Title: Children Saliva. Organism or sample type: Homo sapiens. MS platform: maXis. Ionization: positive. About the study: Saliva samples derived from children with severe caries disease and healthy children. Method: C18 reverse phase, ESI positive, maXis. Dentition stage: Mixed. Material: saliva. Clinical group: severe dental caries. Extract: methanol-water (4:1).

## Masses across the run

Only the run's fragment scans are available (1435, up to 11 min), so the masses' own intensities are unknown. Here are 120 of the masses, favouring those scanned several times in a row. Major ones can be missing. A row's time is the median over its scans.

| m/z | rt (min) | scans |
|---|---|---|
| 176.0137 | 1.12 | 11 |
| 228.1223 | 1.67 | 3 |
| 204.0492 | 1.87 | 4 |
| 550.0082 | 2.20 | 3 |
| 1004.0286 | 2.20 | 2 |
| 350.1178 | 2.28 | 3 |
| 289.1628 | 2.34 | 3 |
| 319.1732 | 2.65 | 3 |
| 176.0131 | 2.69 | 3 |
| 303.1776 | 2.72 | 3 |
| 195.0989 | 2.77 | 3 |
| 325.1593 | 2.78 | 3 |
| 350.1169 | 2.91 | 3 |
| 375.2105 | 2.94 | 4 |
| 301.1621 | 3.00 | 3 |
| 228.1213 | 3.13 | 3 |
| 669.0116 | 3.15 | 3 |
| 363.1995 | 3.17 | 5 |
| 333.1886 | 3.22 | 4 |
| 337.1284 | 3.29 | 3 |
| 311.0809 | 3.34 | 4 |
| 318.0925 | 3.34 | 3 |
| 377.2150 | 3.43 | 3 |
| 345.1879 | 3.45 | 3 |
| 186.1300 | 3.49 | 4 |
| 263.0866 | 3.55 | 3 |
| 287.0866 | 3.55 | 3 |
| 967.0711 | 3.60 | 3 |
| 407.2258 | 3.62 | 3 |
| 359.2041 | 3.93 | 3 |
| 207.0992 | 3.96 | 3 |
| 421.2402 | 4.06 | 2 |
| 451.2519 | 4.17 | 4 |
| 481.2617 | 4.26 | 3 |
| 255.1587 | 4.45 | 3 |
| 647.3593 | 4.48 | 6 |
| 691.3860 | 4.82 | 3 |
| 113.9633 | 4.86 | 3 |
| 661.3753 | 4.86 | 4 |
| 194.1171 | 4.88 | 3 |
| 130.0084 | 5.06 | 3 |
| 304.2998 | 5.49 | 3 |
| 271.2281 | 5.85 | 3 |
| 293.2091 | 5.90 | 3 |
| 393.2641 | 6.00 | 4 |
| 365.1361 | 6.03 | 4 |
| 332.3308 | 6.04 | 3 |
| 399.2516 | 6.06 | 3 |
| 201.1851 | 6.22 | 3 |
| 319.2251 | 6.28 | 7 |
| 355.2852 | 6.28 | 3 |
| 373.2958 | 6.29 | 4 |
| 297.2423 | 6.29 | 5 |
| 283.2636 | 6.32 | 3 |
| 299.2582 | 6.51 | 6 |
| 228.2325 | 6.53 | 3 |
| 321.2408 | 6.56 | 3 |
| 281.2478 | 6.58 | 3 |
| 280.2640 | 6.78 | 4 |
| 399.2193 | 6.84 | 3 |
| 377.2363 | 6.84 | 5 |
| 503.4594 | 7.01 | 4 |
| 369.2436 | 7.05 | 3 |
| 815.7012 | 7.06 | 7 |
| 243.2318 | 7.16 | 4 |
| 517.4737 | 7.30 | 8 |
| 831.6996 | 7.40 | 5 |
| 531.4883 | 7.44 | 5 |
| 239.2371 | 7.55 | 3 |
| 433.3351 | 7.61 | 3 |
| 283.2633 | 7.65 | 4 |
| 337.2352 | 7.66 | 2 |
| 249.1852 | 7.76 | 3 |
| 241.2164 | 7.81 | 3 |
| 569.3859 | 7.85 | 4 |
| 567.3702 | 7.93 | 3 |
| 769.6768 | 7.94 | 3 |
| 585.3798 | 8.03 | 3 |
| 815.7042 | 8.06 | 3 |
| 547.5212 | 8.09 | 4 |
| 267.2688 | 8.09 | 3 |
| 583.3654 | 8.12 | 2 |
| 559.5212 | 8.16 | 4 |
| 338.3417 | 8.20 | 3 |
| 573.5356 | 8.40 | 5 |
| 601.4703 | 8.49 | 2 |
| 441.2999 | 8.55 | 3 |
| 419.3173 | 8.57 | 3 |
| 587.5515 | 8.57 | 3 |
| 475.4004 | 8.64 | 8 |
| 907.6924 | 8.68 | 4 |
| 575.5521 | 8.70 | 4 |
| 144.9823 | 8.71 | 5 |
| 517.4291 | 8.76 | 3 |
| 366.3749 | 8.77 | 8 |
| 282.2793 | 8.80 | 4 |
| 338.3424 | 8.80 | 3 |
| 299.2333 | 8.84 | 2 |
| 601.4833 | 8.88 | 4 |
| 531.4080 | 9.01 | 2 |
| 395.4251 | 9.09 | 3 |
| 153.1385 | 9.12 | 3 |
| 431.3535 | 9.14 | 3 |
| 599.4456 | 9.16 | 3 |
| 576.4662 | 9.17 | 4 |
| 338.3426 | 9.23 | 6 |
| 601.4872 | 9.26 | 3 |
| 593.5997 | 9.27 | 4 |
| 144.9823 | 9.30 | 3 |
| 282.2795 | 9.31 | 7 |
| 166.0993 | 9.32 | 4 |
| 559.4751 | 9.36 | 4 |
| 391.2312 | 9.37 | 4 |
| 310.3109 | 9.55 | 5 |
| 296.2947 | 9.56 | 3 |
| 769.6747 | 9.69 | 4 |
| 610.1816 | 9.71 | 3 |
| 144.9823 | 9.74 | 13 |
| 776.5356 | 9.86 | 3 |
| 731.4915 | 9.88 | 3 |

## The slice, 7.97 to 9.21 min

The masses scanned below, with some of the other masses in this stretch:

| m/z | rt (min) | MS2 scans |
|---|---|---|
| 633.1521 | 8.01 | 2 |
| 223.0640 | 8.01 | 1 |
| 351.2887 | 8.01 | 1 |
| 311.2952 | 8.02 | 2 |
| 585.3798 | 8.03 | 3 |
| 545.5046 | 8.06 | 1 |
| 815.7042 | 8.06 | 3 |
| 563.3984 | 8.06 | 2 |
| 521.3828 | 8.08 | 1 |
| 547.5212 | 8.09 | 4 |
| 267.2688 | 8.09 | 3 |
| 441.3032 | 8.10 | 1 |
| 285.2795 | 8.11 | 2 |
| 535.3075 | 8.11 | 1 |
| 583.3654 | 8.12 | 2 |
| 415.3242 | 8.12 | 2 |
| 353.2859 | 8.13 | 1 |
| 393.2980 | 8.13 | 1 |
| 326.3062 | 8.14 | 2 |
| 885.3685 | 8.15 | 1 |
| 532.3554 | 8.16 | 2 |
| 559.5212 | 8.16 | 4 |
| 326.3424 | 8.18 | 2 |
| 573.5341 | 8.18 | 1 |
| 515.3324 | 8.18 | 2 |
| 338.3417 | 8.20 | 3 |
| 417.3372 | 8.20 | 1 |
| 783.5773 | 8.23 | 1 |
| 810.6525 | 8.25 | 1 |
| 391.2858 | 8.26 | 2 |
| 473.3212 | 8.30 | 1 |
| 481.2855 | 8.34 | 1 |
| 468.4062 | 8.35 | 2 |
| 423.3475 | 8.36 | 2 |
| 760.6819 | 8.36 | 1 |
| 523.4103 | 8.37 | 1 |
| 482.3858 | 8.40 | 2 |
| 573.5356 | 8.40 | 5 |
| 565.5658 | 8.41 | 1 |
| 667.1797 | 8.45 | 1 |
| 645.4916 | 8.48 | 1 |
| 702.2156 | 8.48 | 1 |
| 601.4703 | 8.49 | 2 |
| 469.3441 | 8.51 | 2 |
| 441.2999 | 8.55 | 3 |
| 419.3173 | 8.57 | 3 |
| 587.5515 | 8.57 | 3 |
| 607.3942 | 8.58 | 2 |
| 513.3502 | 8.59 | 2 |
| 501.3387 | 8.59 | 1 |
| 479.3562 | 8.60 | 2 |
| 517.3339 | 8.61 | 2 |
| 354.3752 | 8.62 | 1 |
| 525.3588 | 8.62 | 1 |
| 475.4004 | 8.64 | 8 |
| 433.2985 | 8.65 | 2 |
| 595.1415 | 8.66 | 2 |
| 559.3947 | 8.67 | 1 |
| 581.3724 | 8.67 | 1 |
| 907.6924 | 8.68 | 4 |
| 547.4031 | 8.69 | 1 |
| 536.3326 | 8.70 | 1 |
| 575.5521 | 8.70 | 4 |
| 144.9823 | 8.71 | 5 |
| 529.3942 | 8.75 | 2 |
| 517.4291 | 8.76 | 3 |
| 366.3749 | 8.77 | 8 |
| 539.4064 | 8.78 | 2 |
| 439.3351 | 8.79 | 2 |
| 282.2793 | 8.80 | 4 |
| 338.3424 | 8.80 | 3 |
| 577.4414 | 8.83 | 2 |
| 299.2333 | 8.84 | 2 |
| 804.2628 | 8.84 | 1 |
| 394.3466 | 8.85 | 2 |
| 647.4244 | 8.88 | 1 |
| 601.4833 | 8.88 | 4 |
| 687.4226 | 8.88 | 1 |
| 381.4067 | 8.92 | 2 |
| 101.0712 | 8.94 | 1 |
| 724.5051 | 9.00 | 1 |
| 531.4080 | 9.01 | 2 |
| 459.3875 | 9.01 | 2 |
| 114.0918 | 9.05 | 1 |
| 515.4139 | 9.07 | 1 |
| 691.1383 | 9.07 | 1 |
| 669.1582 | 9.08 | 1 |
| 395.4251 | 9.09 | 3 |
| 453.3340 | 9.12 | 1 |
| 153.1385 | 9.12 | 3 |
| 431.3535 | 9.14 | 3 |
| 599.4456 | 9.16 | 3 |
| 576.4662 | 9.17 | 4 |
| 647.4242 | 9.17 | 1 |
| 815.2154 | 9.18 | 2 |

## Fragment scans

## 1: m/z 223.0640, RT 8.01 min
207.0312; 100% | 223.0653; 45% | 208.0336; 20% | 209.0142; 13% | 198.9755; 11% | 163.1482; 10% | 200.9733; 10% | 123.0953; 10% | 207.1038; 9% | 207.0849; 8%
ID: Reads as siloxane background ion.

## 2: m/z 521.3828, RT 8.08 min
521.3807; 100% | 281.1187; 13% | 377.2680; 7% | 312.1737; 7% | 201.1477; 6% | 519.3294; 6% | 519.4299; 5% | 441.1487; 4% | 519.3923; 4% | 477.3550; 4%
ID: Formula candidates: C31H53O6+ 0.24.

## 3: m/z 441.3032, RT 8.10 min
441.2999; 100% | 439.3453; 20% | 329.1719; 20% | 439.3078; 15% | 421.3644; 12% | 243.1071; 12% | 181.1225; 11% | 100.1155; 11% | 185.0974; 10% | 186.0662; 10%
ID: Unknown.

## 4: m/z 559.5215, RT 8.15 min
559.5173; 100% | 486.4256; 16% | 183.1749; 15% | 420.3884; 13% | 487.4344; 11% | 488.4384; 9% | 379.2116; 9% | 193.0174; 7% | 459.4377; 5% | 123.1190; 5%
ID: Unknown.

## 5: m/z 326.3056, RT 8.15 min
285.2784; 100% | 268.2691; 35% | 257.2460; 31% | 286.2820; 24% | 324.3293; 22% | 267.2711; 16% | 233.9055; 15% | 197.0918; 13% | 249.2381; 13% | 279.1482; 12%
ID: Ion formula C20H40NO2+; adduct and structure open. Much of the strong signal is not assigned to this ion.

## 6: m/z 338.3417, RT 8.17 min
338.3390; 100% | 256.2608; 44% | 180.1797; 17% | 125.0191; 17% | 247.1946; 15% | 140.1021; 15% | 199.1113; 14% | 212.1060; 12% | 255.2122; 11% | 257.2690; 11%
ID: Ion formula C22H44NO+; adduct and structure open. This scan alone may not settle the call.

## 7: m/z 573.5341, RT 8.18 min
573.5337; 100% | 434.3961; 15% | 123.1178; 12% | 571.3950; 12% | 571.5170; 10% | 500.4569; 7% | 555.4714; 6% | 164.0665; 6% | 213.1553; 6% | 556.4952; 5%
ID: Small ions: 123.1178 C9H15+.

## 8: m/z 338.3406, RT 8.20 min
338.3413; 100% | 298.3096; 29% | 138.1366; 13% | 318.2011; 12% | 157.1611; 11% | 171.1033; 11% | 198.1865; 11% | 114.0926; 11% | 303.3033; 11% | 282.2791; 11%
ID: Tentative composition C22H44NO+. This scan alone may not settle the call.

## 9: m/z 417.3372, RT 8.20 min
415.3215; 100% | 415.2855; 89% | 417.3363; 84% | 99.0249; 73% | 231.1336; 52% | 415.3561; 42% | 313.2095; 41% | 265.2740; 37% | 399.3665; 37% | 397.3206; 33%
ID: Tentative composition C27H45O3+.

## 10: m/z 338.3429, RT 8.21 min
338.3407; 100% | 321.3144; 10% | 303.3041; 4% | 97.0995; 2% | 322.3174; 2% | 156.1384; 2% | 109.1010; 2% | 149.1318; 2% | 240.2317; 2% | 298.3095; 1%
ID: [M+H]+ of FA 22:1 amide, C22H43NO.
Annotated peaks: 338.3407 precursor | 321.3144 C22H41O+ (loss of NH3) | 303.3041 C22H39+ (loss of H2O + NH3) | 298.3095 C19H40NO+ (loss of C3H4) | 240.2317 C15H30NO+ (loss of C7H14) | 156.1384 C9H18NO+ (loss of C13H26) | 149.1318 C11H17+ | 109.1010 C8H13+

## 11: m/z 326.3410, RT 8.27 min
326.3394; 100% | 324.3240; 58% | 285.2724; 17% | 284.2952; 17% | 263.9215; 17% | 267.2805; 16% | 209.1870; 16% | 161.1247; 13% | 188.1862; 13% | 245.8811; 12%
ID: Formula candidates: C21H44NO+ 0.10.

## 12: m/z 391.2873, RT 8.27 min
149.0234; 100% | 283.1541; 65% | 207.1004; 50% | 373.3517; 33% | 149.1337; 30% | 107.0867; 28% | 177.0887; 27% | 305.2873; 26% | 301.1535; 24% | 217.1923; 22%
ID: Ion formula C24H39O4+; adduct and structure open. This scan alone may not settle the call. Much of the strong signal is not assigned to this ion.

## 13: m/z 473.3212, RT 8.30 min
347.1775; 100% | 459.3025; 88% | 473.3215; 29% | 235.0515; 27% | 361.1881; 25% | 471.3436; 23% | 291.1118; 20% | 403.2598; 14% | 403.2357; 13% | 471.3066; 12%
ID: Tentative composition C29H46O3P+. This scan alone may not settle the call.
Ranked candidates for C29H45O3P [M+H]+: 13% CC(C)(C)c1ccc(OP(C)(=O)Oc2ccc(C(C)(C)C)cc2C(C)(C)C)c(C(C)(C)C)c1 | 7% bis(2,4-ditert-butylphenyl) methyl phosphite, COP(Oc1ccc(C(C)(C)C)cc1C(C)(C)C)Oc1ccc(C(C)(C)C)cc1C(C)(C)C | 6% Cc1cc(C(C)(C)C)c(OP(O)Oc2ccc(C(C)(C)C)cc2C(C)(C)C)c(C(C)(C)C)c1 | 74% not listed
Annotated peaks: 473.3215 precursor | 459.3025 C28H44O3P+ (loss of CH2) | 347.1775 C20H28O3P+ (loss of C9H18) | 235.0515 C12H12O3P+

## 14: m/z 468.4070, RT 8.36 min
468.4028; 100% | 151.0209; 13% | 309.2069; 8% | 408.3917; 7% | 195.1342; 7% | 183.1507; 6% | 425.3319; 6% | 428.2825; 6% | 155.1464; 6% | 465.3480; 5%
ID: Tentative composition C28H54NO4+. This scan alone may not settle the call.

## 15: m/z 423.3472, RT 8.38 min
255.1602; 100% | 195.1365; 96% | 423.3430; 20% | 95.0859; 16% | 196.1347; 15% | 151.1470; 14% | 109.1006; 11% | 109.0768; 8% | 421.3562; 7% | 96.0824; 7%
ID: Tentative composition C26H47O4+.
Annotated peaks: 423.3430 precursor | 255.1602 C14H23O4+ (loss of C12H24) | 195.1365 C12H19O2+ | 151.1470 C11H19+ | 109.1006 C8H13+ | 95.0859 C7H11+

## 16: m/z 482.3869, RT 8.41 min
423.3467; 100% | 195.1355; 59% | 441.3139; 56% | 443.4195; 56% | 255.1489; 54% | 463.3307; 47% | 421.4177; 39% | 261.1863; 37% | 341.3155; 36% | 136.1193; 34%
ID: Tentative composition C28H52NO5+. This scan alone may not settle the call. Much of the strong signal is not assigned to this ion.

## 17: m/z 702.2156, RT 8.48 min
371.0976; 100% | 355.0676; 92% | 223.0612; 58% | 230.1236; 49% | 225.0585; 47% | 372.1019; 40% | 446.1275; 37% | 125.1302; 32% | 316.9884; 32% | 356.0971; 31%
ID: Reads as siloxane background ion. This scan alone may not settle the call.

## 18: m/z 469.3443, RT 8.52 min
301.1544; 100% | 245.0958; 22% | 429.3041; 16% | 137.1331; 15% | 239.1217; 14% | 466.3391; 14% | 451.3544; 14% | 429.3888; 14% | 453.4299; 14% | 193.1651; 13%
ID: Tentative composition C27H50O4P+. This scan alone may not settle the call.

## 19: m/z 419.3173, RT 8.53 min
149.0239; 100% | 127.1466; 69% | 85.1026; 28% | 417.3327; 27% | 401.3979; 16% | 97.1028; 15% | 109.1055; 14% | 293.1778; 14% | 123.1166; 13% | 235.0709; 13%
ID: Tentative composition C26H43O4+. Much of the strong signal is not assigned to this ion.

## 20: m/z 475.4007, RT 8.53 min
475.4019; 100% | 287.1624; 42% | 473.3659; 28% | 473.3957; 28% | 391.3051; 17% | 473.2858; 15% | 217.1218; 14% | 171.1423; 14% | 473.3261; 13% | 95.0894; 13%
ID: Unassigned.

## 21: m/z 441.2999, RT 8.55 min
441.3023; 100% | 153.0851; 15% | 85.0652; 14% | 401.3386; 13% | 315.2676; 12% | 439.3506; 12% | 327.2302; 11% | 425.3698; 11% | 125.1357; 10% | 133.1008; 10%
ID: Small ions: 133.1008 C10H13+, 85.0652 C5H9O+.

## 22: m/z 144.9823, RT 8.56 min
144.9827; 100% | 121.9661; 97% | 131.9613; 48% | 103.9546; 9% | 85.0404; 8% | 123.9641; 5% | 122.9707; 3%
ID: Tentative composition C2H7ClO3P+. This scan alone may not settle the call. Much of the strong signal is not assigned to this ion.

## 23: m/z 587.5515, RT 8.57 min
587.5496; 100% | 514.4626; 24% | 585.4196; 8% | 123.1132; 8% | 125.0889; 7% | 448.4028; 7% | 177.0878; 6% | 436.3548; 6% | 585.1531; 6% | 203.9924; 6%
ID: Ion formula C36H72N2NaO2+; adduct and structure open. This ion alone may not settle the call.

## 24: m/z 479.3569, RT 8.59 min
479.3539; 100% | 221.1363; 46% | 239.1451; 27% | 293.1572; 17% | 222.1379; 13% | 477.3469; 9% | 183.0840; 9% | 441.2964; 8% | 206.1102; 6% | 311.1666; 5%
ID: Unassigned.

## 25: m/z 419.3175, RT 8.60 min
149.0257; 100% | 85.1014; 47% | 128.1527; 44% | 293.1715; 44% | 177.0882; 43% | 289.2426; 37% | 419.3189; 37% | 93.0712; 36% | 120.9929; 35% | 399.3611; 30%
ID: Tentative composition C26H43O4+. Much of the strong signal is not assigned to this ion.

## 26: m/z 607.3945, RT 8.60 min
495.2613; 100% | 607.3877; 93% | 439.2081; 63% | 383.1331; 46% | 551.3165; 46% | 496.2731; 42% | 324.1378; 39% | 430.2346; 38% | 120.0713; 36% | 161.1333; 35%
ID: Tentative composition C38H56O4P+. This scan alone may not settle the call. Much of the strong signal is not assigned to this ion.

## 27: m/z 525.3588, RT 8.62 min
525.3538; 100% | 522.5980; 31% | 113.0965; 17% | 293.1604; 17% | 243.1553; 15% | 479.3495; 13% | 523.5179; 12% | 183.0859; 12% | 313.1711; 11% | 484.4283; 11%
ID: Tentative composition C28H54NaO5S+. This ion alone may not settle the call.

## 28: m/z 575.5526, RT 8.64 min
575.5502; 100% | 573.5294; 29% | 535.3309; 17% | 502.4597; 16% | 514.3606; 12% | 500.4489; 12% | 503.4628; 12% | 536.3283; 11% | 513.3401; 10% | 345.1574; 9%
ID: Not annotated.

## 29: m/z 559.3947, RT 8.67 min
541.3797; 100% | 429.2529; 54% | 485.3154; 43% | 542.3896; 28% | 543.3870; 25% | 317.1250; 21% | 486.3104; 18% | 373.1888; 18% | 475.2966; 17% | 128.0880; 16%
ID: Unassigned.

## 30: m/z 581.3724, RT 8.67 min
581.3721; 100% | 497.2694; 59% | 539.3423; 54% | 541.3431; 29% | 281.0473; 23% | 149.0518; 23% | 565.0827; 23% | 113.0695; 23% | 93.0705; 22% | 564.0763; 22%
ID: Small ions: 93.0705 C7H9+.

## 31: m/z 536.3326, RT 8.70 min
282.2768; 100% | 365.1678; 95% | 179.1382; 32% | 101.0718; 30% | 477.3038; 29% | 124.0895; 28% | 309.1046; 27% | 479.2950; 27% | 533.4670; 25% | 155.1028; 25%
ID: Small ions: 101.0718 C4H9N2O+.

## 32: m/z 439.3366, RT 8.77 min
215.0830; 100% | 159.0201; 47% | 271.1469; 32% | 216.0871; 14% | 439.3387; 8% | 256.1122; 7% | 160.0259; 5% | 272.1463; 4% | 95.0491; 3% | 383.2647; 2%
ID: Ion C26H48O3P+, likely [M+H]+ of C26H47O3P; structure open. Class: Benzene and substituted derivatives.
Ranked candidates for C26H47O3P [M+H]+: 46% (2,4-ditert-butylphenyl) dodecyl hydrogen phosphite, CCCCCCCCCCCCOP(O)Oc1ccc(C(C)(C)C)cc1C(C)(C)C | 4% [dodecoxy(octoxy)phosphoryl]benzene, CCCCCCCCCCCCOP(=O)(OCCCCCCCC)c1ccccc1 | 50% not listed
Annotated peaks: 271.1469 C14H24O3P+ (loss of C12H24) | 215.0830 C10H16O3P+ | 159.0201 C6H8O3P+

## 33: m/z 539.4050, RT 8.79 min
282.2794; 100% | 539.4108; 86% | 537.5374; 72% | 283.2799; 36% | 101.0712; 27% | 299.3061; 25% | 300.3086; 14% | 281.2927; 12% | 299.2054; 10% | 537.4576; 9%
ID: Tentative composition C33H56NaO4+. This ion alone may not settle the call. Much of the strong signal is not assigned to this ion.

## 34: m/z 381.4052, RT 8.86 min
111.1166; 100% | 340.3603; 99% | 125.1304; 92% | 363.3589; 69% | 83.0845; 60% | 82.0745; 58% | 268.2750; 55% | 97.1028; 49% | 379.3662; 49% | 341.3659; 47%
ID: Small ions: 111.1166 C8H15+, 83.0845 C6H11+.

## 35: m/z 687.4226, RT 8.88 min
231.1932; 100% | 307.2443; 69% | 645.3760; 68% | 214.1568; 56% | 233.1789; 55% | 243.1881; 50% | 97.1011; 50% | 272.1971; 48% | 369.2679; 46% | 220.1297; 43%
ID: Neutral losses: C3H6 to 645.3760. Small ions: 97.1011 C7H13+.

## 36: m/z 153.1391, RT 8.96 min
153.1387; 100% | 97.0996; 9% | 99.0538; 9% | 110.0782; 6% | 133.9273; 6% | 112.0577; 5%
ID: Ion formula C9H17N2+; adduct and structure open.

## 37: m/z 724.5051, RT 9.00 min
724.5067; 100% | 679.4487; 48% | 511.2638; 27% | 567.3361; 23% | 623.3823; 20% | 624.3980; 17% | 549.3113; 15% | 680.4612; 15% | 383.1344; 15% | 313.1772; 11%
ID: Neutral losses: C2H7N to 679.4487.

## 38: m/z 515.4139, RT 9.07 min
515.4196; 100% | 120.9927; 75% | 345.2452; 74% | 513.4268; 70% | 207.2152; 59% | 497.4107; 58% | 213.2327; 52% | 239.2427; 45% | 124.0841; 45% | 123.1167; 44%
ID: Small ions: 123.1167 C9H15+.

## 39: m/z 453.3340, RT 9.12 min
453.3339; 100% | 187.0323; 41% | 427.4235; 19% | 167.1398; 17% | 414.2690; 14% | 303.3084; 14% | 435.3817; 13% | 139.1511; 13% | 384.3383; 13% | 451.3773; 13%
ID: Tentative composition C28H46NaO3+. This ion alone may not settle the call.

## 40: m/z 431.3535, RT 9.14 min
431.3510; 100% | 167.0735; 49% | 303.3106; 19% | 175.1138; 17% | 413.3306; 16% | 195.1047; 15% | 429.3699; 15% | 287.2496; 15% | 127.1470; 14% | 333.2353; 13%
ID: Tentative composition C28H47O3+. Much of the strong signal is not assigned to this ion.

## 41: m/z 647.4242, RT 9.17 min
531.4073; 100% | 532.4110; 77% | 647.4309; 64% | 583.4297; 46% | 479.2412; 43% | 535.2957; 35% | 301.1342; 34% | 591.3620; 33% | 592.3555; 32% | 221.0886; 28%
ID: Neutral losses: C4H8 to 591.3620. Formula candidates: C36H59N2O8+ 0.10.

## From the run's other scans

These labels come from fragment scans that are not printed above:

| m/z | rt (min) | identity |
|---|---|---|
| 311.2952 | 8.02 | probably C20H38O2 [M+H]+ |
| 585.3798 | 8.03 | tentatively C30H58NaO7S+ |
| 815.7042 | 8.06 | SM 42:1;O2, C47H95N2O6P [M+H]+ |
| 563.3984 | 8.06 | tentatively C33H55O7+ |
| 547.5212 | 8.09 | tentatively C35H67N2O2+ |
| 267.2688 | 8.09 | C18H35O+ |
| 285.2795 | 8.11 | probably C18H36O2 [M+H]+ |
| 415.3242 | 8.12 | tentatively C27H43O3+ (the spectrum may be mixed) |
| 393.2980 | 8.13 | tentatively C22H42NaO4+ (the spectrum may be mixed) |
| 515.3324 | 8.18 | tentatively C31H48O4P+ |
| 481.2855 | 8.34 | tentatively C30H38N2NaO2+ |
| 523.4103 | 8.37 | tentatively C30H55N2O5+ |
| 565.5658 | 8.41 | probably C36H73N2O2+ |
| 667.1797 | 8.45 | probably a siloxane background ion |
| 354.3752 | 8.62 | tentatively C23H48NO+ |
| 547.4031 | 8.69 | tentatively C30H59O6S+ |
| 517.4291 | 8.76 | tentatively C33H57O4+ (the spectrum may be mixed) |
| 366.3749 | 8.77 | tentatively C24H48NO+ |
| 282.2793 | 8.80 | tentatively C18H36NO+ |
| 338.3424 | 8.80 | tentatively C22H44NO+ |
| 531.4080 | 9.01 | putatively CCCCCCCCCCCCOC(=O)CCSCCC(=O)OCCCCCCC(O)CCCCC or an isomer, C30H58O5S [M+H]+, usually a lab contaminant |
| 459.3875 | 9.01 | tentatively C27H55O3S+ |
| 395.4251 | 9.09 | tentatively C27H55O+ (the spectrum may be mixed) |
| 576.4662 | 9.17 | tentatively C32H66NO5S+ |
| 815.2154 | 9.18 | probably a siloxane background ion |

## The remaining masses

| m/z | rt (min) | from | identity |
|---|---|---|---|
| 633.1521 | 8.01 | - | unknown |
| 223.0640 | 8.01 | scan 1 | probably a siloxane background ion |
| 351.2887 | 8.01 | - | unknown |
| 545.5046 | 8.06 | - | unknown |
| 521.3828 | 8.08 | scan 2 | unknown |
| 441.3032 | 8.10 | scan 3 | unknown |
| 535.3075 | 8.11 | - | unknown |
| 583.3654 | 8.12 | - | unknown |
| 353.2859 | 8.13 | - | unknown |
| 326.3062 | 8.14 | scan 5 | probably C20H40NO2+ (the spectrum may be mixed) |
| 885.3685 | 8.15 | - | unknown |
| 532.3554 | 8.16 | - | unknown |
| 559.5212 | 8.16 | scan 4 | unknown |
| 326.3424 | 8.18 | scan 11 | unknown |
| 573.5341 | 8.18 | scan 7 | unknown |
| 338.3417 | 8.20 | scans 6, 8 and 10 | FA 22:1 amide, C22H43NO [M+H]+, usually a lab contaminant |
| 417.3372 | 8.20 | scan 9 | tentatively C27H45O3+ |
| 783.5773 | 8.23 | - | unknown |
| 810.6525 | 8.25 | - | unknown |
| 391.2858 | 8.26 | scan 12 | probably C24H39O4+ (the spectrum may be mixed) |
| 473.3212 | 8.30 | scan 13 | tentatively C29H46O3P+ |
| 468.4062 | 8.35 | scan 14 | tentatively C28H54NO4+ |
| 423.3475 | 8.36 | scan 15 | tentatively C26H47O4+ |
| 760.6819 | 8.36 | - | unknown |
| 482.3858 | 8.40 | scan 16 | tentatively C28H52NO5+ (the spectrum may be mixed) |
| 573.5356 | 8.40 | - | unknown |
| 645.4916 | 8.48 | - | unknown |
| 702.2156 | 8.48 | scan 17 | probably a siloxane background ion |
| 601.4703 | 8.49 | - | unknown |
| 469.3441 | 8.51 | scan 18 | tentatively C27H50O4P+ |
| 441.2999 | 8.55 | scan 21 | unknown |
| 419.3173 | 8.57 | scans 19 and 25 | tentatively C26H43O4+ (the spectrum may be mixed) |
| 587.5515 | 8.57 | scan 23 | probably C36H72N2NaO2+ |
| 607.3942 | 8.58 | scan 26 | tentatively C38H56O4P+ (the spectrum may be mixed) |
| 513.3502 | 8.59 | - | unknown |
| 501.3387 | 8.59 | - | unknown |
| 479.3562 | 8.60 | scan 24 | unknown |
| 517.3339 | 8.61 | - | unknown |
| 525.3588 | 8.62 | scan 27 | tentatively C28H54NaO5S+ |
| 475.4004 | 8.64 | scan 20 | unknown |
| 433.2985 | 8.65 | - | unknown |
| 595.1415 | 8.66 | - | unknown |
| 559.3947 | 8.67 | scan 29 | unknown |
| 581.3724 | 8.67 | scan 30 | unknown |
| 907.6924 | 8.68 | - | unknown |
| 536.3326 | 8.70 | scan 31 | unknown |
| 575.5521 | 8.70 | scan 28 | unknown |
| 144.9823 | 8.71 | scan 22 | tentatively C2H7ClO3P+ (the spectrum may be mixed) |
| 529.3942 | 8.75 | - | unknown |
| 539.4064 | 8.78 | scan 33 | tentatively C33H56NaO4+ (the spectrum may be mixed) |
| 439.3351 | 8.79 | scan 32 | probably C26H47O3P [M+H]+ |
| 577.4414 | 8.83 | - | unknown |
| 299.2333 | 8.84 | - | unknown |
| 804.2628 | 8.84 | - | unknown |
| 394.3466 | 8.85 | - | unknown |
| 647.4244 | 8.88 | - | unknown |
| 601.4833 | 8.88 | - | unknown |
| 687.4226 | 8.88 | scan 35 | unknown |
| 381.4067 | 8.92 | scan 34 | unknown |
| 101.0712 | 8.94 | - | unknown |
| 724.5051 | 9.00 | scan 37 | unknown |
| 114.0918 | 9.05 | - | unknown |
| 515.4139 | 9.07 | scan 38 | unknown |
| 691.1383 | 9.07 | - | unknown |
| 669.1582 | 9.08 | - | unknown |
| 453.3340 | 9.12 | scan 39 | tentatively C28H46NaO3+ |
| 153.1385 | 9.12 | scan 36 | probably C9H17N2+ |
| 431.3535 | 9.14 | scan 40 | tentatively C28H47O3+ (the spectrum may be mixed) |
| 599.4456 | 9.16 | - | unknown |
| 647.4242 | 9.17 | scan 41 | unknown |